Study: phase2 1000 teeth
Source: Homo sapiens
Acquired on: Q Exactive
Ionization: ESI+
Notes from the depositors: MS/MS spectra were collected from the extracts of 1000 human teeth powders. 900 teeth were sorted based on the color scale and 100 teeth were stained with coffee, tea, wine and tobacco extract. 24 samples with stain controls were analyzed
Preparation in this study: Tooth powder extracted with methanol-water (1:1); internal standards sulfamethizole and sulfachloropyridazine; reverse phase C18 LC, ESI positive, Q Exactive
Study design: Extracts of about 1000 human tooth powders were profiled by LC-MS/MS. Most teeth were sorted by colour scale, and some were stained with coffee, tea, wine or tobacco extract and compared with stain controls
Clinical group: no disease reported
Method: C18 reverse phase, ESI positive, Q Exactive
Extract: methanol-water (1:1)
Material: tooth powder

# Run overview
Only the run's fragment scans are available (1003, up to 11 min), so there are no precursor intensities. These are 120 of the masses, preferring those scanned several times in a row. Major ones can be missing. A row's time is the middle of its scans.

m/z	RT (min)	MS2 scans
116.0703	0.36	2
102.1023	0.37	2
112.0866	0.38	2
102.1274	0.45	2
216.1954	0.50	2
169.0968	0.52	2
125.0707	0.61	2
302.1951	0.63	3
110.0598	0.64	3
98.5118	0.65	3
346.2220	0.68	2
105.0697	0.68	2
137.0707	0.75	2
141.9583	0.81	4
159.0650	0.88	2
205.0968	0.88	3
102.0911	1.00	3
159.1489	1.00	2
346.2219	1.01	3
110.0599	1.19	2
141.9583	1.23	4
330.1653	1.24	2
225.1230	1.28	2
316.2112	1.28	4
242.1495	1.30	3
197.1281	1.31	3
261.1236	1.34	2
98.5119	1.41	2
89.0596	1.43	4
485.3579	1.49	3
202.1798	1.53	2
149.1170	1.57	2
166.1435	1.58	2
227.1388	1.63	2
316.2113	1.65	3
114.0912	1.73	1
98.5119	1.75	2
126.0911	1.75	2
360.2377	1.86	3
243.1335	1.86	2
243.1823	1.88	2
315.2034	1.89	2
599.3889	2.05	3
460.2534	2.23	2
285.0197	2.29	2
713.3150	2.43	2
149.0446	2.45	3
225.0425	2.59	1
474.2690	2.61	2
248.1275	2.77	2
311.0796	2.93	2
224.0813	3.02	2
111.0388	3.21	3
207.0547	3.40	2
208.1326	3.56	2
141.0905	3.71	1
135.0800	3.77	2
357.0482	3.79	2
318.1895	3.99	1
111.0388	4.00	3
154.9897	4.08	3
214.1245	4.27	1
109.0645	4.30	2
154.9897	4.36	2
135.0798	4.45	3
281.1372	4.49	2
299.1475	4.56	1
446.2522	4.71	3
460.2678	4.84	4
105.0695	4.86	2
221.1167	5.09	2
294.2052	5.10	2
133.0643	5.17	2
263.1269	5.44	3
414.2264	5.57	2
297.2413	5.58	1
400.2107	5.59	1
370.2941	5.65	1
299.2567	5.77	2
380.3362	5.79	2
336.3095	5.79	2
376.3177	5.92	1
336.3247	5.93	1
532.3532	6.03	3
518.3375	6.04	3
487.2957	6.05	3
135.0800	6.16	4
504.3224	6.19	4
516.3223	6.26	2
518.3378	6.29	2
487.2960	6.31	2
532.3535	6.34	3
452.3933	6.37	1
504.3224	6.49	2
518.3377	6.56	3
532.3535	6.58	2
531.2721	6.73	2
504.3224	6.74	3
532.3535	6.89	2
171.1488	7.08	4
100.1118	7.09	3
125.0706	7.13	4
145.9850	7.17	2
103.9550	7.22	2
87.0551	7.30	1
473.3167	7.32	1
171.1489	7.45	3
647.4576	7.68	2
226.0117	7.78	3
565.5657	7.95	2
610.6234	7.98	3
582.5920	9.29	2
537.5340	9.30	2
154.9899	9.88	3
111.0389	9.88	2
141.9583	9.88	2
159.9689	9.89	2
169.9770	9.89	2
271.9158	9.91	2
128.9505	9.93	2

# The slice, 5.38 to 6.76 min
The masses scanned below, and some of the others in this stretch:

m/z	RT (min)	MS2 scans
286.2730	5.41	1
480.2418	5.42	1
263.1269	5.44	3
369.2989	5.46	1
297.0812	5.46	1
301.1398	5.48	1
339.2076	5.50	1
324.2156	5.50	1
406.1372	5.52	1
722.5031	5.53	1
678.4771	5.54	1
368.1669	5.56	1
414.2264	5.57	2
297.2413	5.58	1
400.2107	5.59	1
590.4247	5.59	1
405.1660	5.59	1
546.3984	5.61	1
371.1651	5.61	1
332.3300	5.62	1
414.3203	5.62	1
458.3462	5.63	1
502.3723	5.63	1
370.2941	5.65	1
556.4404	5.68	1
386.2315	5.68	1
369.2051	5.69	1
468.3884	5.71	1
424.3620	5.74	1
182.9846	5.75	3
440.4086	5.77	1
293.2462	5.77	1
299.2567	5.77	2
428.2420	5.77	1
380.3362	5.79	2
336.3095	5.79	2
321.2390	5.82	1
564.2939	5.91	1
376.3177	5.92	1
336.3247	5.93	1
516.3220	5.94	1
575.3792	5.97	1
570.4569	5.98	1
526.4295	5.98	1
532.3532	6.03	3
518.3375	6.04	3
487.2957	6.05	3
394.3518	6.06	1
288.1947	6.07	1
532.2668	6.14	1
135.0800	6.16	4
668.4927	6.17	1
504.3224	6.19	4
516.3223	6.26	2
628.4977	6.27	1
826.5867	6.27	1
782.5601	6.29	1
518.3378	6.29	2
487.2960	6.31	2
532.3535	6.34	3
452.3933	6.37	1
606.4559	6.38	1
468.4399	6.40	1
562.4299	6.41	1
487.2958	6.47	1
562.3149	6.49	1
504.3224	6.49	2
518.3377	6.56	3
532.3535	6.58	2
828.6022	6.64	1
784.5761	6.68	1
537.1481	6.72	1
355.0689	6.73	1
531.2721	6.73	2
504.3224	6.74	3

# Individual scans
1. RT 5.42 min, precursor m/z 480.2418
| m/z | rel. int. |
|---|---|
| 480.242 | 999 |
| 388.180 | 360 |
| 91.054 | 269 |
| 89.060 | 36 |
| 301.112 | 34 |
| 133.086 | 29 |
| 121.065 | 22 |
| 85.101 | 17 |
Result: Candidate ion formulas, none certain: C21H38NO11+, score 0.83. If C21H38NO11+: fragment formulas: 388.180 C14H30NO11+, 301.112 C10H21O10+, 133.086 C6H13O3+, 121.065 C8H9O+, 91.054 C7H7+, 89.060 C4H9O2+, 85.101 C6H13+.

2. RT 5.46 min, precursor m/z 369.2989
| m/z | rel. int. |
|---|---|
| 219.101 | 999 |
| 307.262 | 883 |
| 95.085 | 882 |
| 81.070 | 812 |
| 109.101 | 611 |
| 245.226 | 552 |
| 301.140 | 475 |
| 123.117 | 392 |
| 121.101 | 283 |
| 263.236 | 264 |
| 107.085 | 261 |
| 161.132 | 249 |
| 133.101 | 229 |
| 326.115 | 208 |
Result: Ion C22H41O4+, likely [M+H]+ of C22H40O4; structure open. Class: Fatty Acyls.
Ranked candidates for C22H40O4 [M+H]+:
  2-(2-hydroxyethoxy)ethyl (9Z,12Z)-octadeca-9,12-dienoate, CCCCCC=CCC=CCCCCCCCC(=O)OCCOCCO, p=0.43
  not listed, p=0.57
Annotated peaks:
  307.262 = C20H35O2+ (loss of C2H6O2)
  263.236 = C18H31O+ (loss of C4H10O3)
  161.132 = C12H17+
  133.101 = C10H13+
  123.117 = C9H15+
  121.101 = C9H13+
  109.101 = C8H13+
  107.085 = C8H11+
  95.085 = C7H11+
  81.070 = C6H9+

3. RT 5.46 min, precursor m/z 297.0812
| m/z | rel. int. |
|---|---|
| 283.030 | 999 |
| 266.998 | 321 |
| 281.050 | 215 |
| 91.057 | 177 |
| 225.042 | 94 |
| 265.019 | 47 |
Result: Probably not a sample metabolite as such: iron adduct ion, FeC10H25O4S+.

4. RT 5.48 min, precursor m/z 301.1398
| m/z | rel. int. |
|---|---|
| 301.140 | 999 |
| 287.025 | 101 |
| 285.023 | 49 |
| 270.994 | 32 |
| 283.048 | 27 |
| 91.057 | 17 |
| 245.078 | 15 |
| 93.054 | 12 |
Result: Best ion formula, uncertain: C16H22NaO4+. This scan alone may not settle the call.

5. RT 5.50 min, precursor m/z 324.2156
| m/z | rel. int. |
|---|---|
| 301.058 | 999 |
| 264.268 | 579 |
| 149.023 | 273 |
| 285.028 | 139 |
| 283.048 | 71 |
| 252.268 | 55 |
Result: Composition C18H30NO4+; not identified further. This scan alone may not settle the call. Much of the strong signal is not assigned to this ion.

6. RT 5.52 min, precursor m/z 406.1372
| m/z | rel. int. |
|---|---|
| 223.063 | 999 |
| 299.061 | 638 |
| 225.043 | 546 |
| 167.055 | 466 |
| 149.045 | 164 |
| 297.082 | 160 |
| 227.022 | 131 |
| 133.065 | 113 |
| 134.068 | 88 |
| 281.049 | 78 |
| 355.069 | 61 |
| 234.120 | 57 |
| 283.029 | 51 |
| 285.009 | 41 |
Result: Likely siloxane background ion.

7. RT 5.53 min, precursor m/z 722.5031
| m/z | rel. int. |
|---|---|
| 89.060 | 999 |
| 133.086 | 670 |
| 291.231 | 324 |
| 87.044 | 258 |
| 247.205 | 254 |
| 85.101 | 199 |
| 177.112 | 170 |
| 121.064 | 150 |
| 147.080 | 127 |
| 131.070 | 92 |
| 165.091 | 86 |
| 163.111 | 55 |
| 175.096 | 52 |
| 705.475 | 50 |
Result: [M+NH4]+ of C37H68O12; a weak lead is CCCCCCCCCc1ccc(OCCOCCOCCOCCOCCOCCOCCOCCOCCOCCOCCO)cc1 or something close to it. Class: Phenol ethers.
Ranked candidates for C37H68O12 [M+NH4]+:
  CCCCCCCCCc1ccc(OCCOCCOCCOCCOCCOCCOCCOCCOCCOCCOCCO)cc1, p=0.37
  CCCCCCC(C)(C)c1ccc(OCCOCCOCCOCCOCCOCCOCCOCCOCCOCCOCCO)cc1, p=0.11
  CCC(C)CCC(CC)c1ccc(OCCOCCOCCOCCOCCOCCOCCOCCOCCOCCOCCO)cc1, p=0.06
  not listed, p=0.46
Annotated peaks:
  705.475 = C37H69O12+ (loss of NH3)
  291.231 = C19H31O2+
  247.205 = C17H27O+
  177.112 = C8H17O4+
  175.096 = C8H15O4+
  165.091 = C10H13O2+
  163.111 = C11H15O+
  147.080 = C10H11O+
  133.086 = C6H13O3+
  131.070 = C6H11O3+
  121.064 = C8H9O+
  89.060 = C4H9O2+
  87.044 = C4H7O2+
  85.101 = C6H13+

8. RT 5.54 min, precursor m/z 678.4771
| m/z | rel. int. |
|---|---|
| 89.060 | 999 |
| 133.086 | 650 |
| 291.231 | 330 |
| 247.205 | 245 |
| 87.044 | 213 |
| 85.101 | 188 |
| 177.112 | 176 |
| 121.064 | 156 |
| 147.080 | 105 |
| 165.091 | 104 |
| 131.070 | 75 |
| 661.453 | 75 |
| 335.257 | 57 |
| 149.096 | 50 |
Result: [M+NH4]+ of C35H64O11; a weak lead is CCCCCCCCCc1ccc(OCCOCCOCCOCCOCCOCCOCCOCCOCCOCCO)cc1 or something close to it. Class: Phenol ethers.
Ranked candidates for C35H64O11 [M+NH4]+:
  CCCCCCCCCc1ccc(OCCOCCOCCOCCOCCOCCOCCOCCOCCOCCO)cc1, p=0.18
  CCCCCCC(C)(C)c1ccc(OCCOCCOCCOCCOCCOCCOCCOCCOCCOCCO)cc1, p=0.14
  CC(C)CC(C)CC(C)c1ccc(OCCOCCOCCOCCOCCOCCOCCOCCOCCOCCO)cc1, p=0.06
  not listed, p=0.62
Annotated peaks:
  661.453 = C35H65O11+ (loss of NH3)
  335.257 = C21H35O3+
  291.231 = C19H31O2+
  247.205 = C17H27O+
  177.112 = C8H17O4+
  165.091 = C10H13O2+
  149.096 = C10H13O+
  147.080 = C10H11O+
  133.086 = C6H13O3+
  131.070 = C6H11O3+
  121.064 = C8H9O+
  89.060 = C4H9O2+
  87.044 = C4H7O2+
  85.101 = C6H13+

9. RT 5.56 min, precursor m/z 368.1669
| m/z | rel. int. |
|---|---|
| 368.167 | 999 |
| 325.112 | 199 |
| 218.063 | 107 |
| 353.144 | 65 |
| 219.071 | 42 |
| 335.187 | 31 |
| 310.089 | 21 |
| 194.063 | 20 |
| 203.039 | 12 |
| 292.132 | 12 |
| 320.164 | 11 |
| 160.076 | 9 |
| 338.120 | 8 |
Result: Ion C22H26NO2S+, likely [M+H]+ of C22H25NO2S; structure open.
Annotated peaks:
  368.167 = C22H26NO2S+ (precursor)
  353.144 = C21H23NO2S+•
  338.120 = C20H20NO2S+ (loss of C2H6)
  335.187 = C22H25NO2+•
  325.112 = C19H19NO2S+•
  320.164 = C21H22NO2+ (loss of CH4S)
  310.089 = C18H16NO2S+ (loss of C4H10)
  292.132 = C19H18NO2+ (loss of C3H8S)
  219.071 = C12H13NOS+•
  218.063 = C12H12NOS+ (loss of C10H14O)
  194.063 = C10H12NOS+ (loss of C12H14O)
  160.076 = C10H10NO+

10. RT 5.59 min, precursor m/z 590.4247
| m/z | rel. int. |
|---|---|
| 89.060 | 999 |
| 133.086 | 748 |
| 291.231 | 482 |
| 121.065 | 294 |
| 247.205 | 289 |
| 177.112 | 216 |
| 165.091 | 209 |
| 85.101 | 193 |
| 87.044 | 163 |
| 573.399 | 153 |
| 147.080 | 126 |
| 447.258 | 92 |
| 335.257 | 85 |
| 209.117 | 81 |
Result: [M+NH4]+ of C31H56O9; a weak lead is CCCCCCCCCc1ccc(OCCOCCOCCOCCOCCOCCOCCOCCO)cc1 or something close to it. Class: Phenol ethers.
Ranked candidates for C31H56O9 [M+NH4]+:
  CCCCCCCCCc1ccc(OCCOCCOCCOCCOCCOCCOCCOCCO)cc1, p=0.30
  CCCCCCC(C)(C)c1ccc(OCCOCCOCCOCCOCCOCCOCCOCCO)cc1, p=0.20
  not listed, p=0.50
Annotated peaks:
  573.399 = C31H57O9+ (loss of NH3)
  447.258 = C22H39O9+ (loss of C9H21N)
  291.231 = C19H31O2+
  247.205 = C17H27O+
  209.117 = C12H17O3+
  165.091 = C10H13O2+
  147.080 = C10H11O+
  121.065 = C8H9O+
  87.044 = C4H7O2+
  85.101 = C6H13+

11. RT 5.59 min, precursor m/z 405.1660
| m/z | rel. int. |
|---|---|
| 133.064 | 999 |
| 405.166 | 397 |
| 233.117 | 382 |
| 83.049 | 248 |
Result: Best ion formula, uncertain: C23H26NaO5+. This scan alone may not settle the call.
Ranked candidates for C23H26O5 [M+Na]+:
  COc1ccc(C2CC(=O)c3c(OC)cc(OC)c(CC=C(C)C)c3O2)cc1, p=0.13
  not listed, p=0.87
Annotated peaks:
  405.166 = C23H26NaO5+ (precursor)
  233.117 = C14H17O3+ (loss of C9H9NaO2)
  133.064 = C9H9O+
  83.049 = C5H7O+

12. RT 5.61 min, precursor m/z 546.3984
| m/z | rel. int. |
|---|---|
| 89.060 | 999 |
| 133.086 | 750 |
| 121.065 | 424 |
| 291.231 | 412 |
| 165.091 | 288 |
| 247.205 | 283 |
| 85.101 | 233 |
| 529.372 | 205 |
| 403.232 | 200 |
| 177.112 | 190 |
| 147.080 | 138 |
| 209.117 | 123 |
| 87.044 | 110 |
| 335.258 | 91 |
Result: [M+NH4]+ of C29H52O8; a weak lead is CCCCCCCCCc1ccc(OCCOCCOCCOCCOCCOCCOCCO)cc1 or something close to it. Class: Benzene and substituted derivatives.
Ranked candidates for C29H52O8 [M+NH4]+:
  CCCCCCCCCc1ccc(OCCOCCOCCOCCOCCOCCOCCO)cc1, p=0.22
  CCCCCCC(C)(C)c1ccc(OCCOCCOCCOCCOCCOCCOCCO)cc1, p=0.18
  not listed, p=0.60
Annotated peaks:
  529.372 = C29H53O8+ (loss of NH3)
  403.232 = C20H35O8+ (loss of C9H21N)
  291.231 = C19H31O2+
  247.205 = C17H27O+
  209.117 = C12H17O3+
  165.091 = C10H13O2+
  147.080 = C10H11O+
  121.065 = C8H9O+
  87.044 = C4H7O2+
  85.101 = C6H13+

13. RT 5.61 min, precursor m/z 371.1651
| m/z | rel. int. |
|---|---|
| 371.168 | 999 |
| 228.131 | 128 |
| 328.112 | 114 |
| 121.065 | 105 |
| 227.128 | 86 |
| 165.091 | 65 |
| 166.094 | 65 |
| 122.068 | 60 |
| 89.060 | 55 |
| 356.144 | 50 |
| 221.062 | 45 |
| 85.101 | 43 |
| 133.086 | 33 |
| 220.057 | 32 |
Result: Fragments with one fitting formula: 133.086 C6H13O3+, 121.065 C8H9O+, 89.060 C4H9O2+, 85.101 C6H13+. Commonly read as 133.086 (polyethylene glycol unit), 89.060 (polyethylene glycol unit), though other structures fit.

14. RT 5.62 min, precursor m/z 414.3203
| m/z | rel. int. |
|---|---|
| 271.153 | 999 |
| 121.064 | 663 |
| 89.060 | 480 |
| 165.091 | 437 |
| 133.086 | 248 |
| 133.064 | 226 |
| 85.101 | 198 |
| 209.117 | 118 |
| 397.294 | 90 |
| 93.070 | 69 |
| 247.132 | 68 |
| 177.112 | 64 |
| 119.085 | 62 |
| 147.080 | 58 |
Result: Ion C23H44NO5+, likely [M+NH4]+ of C23H40O5; structure open.
Annotated peaks:
  397.294 = C23H41O5+ (loss of NH3)
  271.153 = C14H23O5+ (loss of C9H21N)
  209.117 = C12H17O3+
  165.091 = C10H13O2+
  147.080 = C10H11O+
  133.064 = C9H9O+
  121.064 = C8H9O+
  119.085 = C9H11+
  93.070 = C7H9+
  85.101 = C6H13+

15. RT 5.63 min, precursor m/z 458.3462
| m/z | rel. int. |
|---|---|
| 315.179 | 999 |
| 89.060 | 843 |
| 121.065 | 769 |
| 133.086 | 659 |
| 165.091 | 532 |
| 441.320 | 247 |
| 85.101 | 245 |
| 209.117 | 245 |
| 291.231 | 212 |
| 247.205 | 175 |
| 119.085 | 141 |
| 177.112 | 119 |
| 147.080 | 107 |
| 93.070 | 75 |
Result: Ion C25H48NO6+, likely [M+NH4]+ of C25H44O6; structure open. Class: Benzene and substituted derivatives.
Ranked candidates for C25H44O6 [M+NH4]+:
  CCCCCCC(C)(C)c1ccc(OCCOCCOCCOCCOCCO)cc1, p=0.28
  CCCCCCCCCc1ccc(OCCOCCOCCOCCOCCO)cc1, p=0.14
  not listed, p=0.58
Annotated peaks:
  441.320 = C25H45O6+ (loss of NH3)
  315.179 = C16H27O6+ (loss of C9H21N)
  247.205 = C17H27O+
  209.117 = C12H17O3+
  165.091 = C10H13O2+
  147.080 = C10H11O+
  121.065 = C8H9O+
  119.085 = C9H11+
  93.070 = C7H9+
  85.101 = C6H13+

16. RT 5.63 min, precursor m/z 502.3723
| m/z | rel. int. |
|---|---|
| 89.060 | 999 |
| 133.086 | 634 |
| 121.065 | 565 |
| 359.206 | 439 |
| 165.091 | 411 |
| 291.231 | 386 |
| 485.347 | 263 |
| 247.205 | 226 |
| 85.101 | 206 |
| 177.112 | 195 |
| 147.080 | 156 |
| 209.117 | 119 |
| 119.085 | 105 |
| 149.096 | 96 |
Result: Ion C27H52NO7+, likely [M+NH4]+ of C27H48O7; structure open. Class: Benzene and substituted derivatives.
Ranked candidates for C27H48O7 [M+NH4]+:
  CCCCCCC(C)(C)c1ccc(OCCOCCOCCOCCOCCOCCO)cc1, p=0.21
  CCCCCCCCCc1ccc(OCCOCCOCCOCCOCCOCCO)cc1, p=0.14
  not listed, p=0.65
Annotated peaks:
  485.347 = C27H49O7+ (loss of NH3)
  359.206 = C18H31O7+ (loss of C9H21N)
  247.205 = C17H27O+
  209.117 = C12H17O3+
  165.091 = C10H13O2+
  149.096 = C10H13O+
  147.080 = C10H11O+
  121.065 = C8H9O+
  119.085 = C9H11+
  85.101 = C6H13+

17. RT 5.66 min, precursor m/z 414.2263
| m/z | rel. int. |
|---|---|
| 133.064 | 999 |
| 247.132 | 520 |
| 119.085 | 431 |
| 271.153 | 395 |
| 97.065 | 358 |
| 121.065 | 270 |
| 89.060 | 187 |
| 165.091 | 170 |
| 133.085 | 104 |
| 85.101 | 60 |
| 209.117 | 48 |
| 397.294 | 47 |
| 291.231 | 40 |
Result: Ion C24H32NO5+, likely [M+NH4]+ of C24H28O5; structure open. Class: Benzene and substituted derivatives.
Annotated peaks:
  271.153 = C14H23O5+ (loss of C10H9N)
  247.132 = C15H19O3+ (loss of C9H13NO2)
  209.117 = C12H17O3+
  165.091 = C10H13O2+
  133.064 = C9H9O+
  121.065 = C8H9O+
  119.085 = C9H11+
  97.065 = C6H9O+
  85.101 = C6H13+

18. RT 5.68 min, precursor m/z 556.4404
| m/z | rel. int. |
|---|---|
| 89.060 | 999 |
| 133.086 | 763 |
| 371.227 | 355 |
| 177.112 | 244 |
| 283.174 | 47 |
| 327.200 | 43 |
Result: Likely Octaethylene glycol monododecyl ether, CCCCCCCCCCCCOCCOCCOCCOCCOCCOCCOCCOCCO or a close isomer (C28H58O9, [M+NH4]+). Class: Organooxygen compounds.
Annotated peaks:
  371.227 = C16H35O9+ (loss of C12H27N)
  327.200 = C14H31O8+
  283.174 = C12H27O7+
  177.112 = C8H17O4+
  133.086 = C6H13O3+
  89.060 = C4H9O2+

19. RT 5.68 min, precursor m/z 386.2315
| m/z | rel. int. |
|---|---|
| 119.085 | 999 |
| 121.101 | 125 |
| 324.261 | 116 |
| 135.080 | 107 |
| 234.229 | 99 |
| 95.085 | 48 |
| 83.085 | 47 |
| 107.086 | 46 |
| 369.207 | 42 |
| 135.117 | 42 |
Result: Ion C23H32NO4+, likely [M+NH4]+ of C23H28O4; structure open.
Ranked candidates for C23H28O4 [M+NH4]+:
  Cc1cc(C)cc(C2OCC3(CO2)COC(c2cc(C)cc(C)c2)OC3)c1, p=0.13
  Cc1ccc(C2OCC3(CO2)COC(c2ccc(C)cc2C)OC3)c(C)c1, p=0.08
  Cc1ccc(C)c(C2OCC3(CO2)COC(c2cc(C)ccc2C)OC3)c1, p=0.07
  Cc1ccc(C2OCC3(CO2)COC(c2ccc(C)c(C)c2)OC3)cc1C (in silico), p=0.06
  CCc1ccc(C2OCC3(CO2)COC(c2ccc(CC)cc2)OC3)cc1 (in silico), p=0.04
  not listed, p=0.62
Annotated peaks:
  369.207 = C23H29O4+ (loss of NH3)
  135.117 = C10H15+
  135.080 = C9H11O+
  121.101 = C9H13+
  119.085 = C9H11+
  107.086 = C8H11+
  95.085 = C7H11+
  83.085 = C6H11+

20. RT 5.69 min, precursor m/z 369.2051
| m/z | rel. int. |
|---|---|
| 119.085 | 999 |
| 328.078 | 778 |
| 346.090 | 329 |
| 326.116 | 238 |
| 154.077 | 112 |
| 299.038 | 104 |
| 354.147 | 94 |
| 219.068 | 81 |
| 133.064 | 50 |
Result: Elutes with scan 19, and together they fit one molecule, C23H28O4, as [M+NH4]+ there and [M+H]+ here. That would make the ion C23H29O4+.

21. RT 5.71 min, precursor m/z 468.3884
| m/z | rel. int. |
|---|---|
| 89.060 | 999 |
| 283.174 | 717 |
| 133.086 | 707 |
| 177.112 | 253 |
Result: Ion C24H54NO7+, likely [M+NH4]+ of C24H50O7; structure open. Class: Organooxygen compounds.
Ranked candidates for C24H50O7 [M+NH4]+:
  Hexaethylene glycol monododecyl ether, CCCCCCCCCCCCOCCOCCOCCOCCOCCOCCO, p=0.38
  CCCCCCCCCCC(C)OCCOCCOCCOCCOCCOCCO (in silico), p=0.05
  not listed, p=0.57
Annotated peaks:
  283.174 = C12H27O7+ (loss of C12H27N)

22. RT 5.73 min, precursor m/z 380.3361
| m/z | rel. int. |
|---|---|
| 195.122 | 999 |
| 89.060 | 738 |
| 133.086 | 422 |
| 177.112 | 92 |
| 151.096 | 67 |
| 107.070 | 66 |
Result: [M+NH4]+ of C20H42O5; a weak lead is 3,6,9,12-Tetraoxatetracosan-1-ol, CCCCCCCCCCCCOCCOCCOCCOCCO or something close to it. Class: Organooxygen compounds.
Annotated peaks:
  195.122 = C8H19O5+ (loss of C12H27N)
  151.096 = C6H15O4+
  107.070 = C4H11O3+

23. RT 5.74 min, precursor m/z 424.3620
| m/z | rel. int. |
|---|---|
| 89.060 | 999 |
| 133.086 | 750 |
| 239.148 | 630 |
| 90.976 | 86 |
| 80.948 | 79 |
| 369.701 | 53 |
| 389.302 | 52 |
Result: Likely Laureth-5, CCCCCCCCCCCCOCCOCCOCCOCCOCCO or a close isomer (C22H46O6, [M+NH4]+). Class: Organooxygen compounds.
Ranked candidates for C22H46O6 [M+NH4]+:
  Laureth-5, CCCCCCCCCCCCOCCOCCOCCOCCOCCO, p=0.48
  CCCCCCCCCCC(C)OCCOCCOCCOCCOCCO, p=0.17
  CCCCCCCCCC(CC)OCCOCCOCCOCCOCCO, p=0.09
  CCCCCCCC(CCCC)OCCOCCOCCOCCOCCO, p=0.04
  not listed, p=0.22
Annotated peaks:
  239.148 = C10H23O6+ (loss of C12H27N)

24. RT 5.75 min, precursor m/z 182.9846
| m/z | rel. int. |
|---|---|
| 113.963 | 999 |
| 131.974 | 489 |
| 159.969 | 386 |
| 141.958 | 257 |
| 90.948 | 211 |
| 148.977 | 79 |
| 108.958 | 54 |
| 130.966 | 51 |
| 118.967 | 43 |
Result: Likely inorganic or metal-containing ion.

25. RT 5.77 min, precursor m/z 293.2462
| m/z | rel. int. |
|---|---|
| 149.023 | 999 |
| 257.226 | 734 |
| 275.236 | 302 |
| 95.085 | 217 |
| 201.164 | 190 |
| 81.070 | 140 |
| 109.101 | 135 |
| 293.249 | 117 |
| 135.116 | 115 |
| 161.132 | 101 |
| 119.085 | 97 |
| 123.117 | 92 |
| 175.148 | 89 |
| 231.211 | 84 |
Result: Ion C19H33O2+, likely [M+H]+ of C19H32O2; structure open.
Annotated peaks:
  293.249 = C19H33O2+ (precursor)
  275.236 = C19H31O+ (loss of H2O)
  257.226 = C19H29+ (loss of 2 H2O)
  231.211 = C17H27+ (loss of C2H6O2)
  175.148 = C13H19+ (loss of C6H14O2)
  161.132 = C12H17+ (loss of C7H16O2)
  135.116 = C10H15+ (loss of C9H18O2)
  123.117 = C9H15+ (loss of C10H18O2)
  119.085 = C9H11+ (loss of C10H22O2)
  109.101 = C8H13+ (loss of C11H20O2)
  95.085 = C7H11+ (loss of C12H22O2)
  81.070 = C6H9+

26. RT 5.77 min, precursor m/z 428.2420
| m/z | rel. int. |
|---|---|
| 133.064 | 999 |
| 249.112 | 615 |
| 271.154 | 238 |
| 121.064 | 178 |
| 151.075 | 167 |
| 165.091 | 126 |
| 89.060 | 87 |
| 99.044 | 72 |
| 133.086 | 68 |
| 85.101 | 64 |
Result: Best ion formula, uncertain: C25H34NO5+.
Annotated peaks:
  271.154 = C14H23O5+ (loss of C11H11N)
  249.112 = C14H17O4+ (loss of C11H17NO)
  165.091 = C10H13O2+
  151.075 = C9H11O2+
  133.064 = C9H9O+
  121.064 = C8H9O+
  99.044 = C5H7O2+
  85.101 = C6H13+

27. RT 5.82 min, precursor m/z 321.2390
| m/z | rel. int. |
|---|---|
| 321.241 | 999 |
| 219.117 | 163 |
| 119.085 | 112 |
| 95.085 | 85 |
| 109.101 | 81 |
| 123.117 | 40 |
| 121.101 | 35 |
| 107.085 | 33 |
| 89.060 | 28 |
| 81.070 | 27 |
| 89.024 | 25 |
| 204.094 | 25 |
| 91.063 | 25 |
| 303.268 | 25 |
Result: Best ion formula, uncertain: C18H34NaO3+. This scan alone may not settle the call.
Annotated peaks:
  321.241 = C18H34NaO3+ (precursor)
  123.117 = C9H15+ (loss of C9H19NaO3)
  121.101 = C9H13+
  119.085 = C9H11+
  109.101 = C8H13+
  107.085 = C8H11+
  95.085 = C7H11+
  89.024 = C3H5O3+
  81.070 = C6H9+

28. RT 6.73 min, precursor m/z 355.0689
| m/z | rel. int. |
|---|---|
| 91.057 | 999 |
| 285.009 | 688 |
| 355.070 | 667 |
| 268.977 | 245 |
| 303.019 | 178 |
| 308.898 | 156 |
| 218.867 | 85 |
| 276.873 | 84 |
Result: Likely siloxane background ion.

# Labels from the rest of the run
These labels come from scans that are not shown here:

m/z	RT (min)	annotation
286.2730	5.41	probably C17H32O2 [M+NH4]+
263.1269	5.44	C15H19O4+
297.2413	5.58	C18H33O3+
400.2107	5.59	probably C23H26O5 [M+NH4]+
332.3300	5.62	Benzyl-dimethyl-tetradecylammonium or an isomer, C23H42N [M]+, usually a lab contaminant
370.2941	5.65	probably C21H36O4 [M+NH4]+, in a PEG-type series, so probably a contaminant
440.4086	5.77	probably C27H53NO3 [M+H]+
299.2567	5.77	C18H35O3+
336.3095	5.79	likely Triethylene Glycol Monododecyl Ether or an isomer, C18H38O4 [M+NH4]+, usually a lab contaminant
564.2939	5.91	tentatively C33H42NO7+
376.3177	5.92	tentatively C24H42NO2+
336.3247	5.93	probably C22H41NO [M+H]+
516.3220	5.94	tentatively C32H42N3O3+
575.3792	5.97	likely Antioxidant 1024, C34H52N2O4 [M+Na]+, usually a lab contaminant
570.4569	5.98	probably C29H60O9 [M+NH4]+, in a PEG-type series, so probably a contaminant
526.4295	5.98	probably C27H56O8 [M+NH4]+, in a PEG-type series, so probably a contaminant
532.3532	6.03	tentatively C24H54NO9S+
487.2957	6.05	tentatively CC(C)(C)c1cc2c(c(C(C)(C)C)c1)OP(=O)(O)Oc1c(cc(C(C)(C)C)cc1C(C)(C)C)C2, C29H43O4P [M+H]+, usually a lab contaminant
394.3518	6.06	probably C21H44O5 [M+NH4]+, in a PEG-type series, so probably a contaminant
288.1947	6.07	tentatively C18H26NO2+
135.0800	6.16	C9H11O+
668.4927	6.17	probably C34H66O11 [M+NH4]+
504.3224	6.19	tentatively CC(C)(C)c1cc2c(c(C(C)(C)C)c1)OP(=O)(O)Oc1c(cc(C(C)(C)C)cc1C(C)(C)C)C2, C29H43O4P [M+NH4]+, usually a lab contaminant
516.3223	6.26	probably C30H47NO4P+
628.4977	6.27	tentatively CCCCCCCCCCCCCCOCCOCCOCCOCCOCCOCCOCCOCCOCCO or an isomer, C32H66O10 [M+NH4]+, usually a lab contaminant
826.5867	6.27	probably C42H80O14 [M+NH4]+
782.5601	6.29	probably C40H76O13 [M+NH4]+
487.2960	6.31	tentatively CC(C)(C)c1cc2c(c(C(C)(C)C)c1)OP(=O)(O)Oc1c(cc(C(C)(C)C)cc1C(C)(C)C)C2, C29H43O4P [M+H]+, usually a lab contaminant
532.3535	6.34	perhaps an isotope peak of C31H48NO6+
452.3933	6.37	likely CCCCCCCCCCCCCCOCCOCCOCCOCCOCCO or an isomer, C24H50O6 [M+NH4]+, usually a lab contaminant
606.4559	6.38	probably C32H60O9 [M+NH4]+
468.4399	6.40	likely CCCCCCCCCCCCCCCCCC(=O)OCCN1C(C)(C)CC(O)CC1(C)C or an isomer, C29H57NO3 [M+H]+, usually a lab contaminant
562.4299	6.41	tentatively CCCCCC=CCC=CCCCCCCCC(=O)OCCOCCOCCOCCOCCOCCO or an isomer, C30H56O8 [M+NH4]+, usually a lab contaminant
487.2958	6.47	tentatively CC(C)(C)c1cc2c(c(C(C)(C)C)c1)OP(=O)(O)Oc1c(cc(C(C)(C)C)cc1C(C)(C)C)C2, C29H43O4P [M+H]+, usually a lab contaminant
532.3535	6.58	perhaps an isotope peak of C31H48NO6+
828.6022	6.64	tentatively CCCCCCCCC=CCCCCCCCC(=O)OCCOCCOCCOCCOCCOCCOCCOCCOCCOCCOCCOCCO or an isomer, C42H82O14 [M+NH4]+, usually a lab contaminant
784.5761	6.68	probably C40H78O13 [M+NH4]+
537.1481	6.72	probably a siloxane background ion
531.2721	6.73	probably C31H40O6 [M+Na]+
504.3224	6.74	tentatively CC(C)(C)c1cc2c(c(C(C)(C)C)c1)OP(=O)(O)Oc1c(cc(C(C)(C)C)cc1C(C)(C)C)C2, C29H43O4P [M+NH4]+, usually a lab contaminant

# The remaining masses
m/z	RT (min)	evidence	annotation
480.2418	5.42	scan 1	unknown
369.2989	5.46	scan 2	probably C22H40O4 [M+H]+
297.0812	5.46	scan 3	probably an iron adduct ion
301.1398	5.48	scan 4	tentatively C16H22NaO4+
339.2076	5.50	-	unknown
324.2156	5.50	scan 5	probably C18H30NO4+ (the spectrum may be mixed)
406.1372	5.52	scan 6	probably a siloxane background ion
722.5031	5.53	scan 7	tentatively CCCCCCCCCc1ccc(OCCOCCOCCOCCOCCOCCOCCOCCOCCOCCOCCO)cc1 or an isomer, C37H68O12 [M+NH4]+, usually a lab contaminant
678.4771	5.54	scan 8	tentatively CCCCCCCCCc1ccc(OCCOCCOCCOCCOCCOCCOCCOCCOCCOCCO)cc1 or an isomer, C35H64O11 [M+NH4]+, usually a lab contaminant
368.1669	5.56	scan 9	probably C22H25NO2S [M+H]+
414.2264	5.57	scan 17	probably C24H28O5 [M+NH4]+
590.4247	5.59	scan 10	tentatively CCCCCCCCCc1ccc(OCCOCCOCCOCCOCCOCCOCCOCCO)cc1 or an isomer, C31H56O9 [M+NH4]+, usually a lab contaminant
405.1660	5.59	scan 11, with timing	probably [M+Na]+ of the molecule that gives 400.2107 (C23H26O5)
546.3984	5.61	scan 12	tentatively CCCCCCCCCc1ccc(OCCOCCOCCOCCOCCOCCOCCO)cc1 or an isomer, C29H52O8 [M+NH4]+, usually a lab contaminant
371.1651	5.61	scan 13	unknown
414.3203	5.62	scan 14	probably C23H40O5 [M+NH4]+, in a PEG-type series, so probably a contaminant
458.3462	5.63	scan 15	probably C25H44O6 [M+NH4]+, in a PEG-type series, so probably a contaminant
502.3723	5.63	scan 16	probably C27H48O7 [M+NH4]+, in a PEG-type series, so probably a contaminant
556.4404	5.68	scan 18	likely Octaethylene glycol monododecyl ether or an isomer, C28H58O9 [M+NH4]+, usually a lab contaminant
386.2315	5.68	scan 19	probably C23H28O4 [M+NH4]+
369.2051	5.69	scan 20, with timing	probably [M+H]+ of the molecule that gives 386.2315 (C23H28O4)
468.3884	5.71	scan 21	probably C24H50O7 [M+NH4]+, in a PEG-type series, so probably a contaminant
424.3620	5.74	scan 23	likely Laureth-5 or an isomer, C22H46O6 [M+NH4]+, usually a lab contaminant
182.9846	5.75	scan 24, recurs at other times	probably an inorganic or metal-containing ion (perhaps background, or a peak's tail)
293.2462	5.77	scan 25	probably C19H32O2 [M+H]+
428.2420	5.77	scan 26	tentatively C25H34NO5+
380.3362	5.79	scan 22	tentatively 3,6,9,12-Tetraoxatetracosan-1-ol or an isomer, C20H42O5 [M+NH4]+, usually a lab contaminant
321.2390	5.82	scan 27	tentatively C18H34NaO3+
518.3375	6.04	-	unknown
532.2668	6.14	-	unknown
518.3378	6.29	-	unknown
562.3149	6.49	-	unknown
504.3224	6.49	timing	probably [M+NH4]+ of the molecule that gives 487.2958 (C29H43O4P), usually a lab contaminant
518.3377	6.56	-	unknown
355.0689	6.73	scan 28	probably a siloxane background ion

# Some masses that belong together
- At 5.59 min, 2 masses probably come from one molecule, C23H26O5: 400.2107 [M+NH4]+ and 405.1660 [M+Na]+.
- At 5.68 min, 2 masses probably come from one molecule, C23H28O4: 386.2315 [M+NH4]+ and 369.2051 [M+H]+.
- At 6.47 min, 2 masses probably come from one molecule, tentatively CC(C)(C)c1cc2c(c(C(C)(C)C)c1)OP(=O)(O)Oc1c(cc(C(C)(C)C)cc1C(C)(C)C)C2 (C29H43O4P), usually a lab contaminant: 487.2958 [M+H]+ and 504.3224 [M+NH4]+.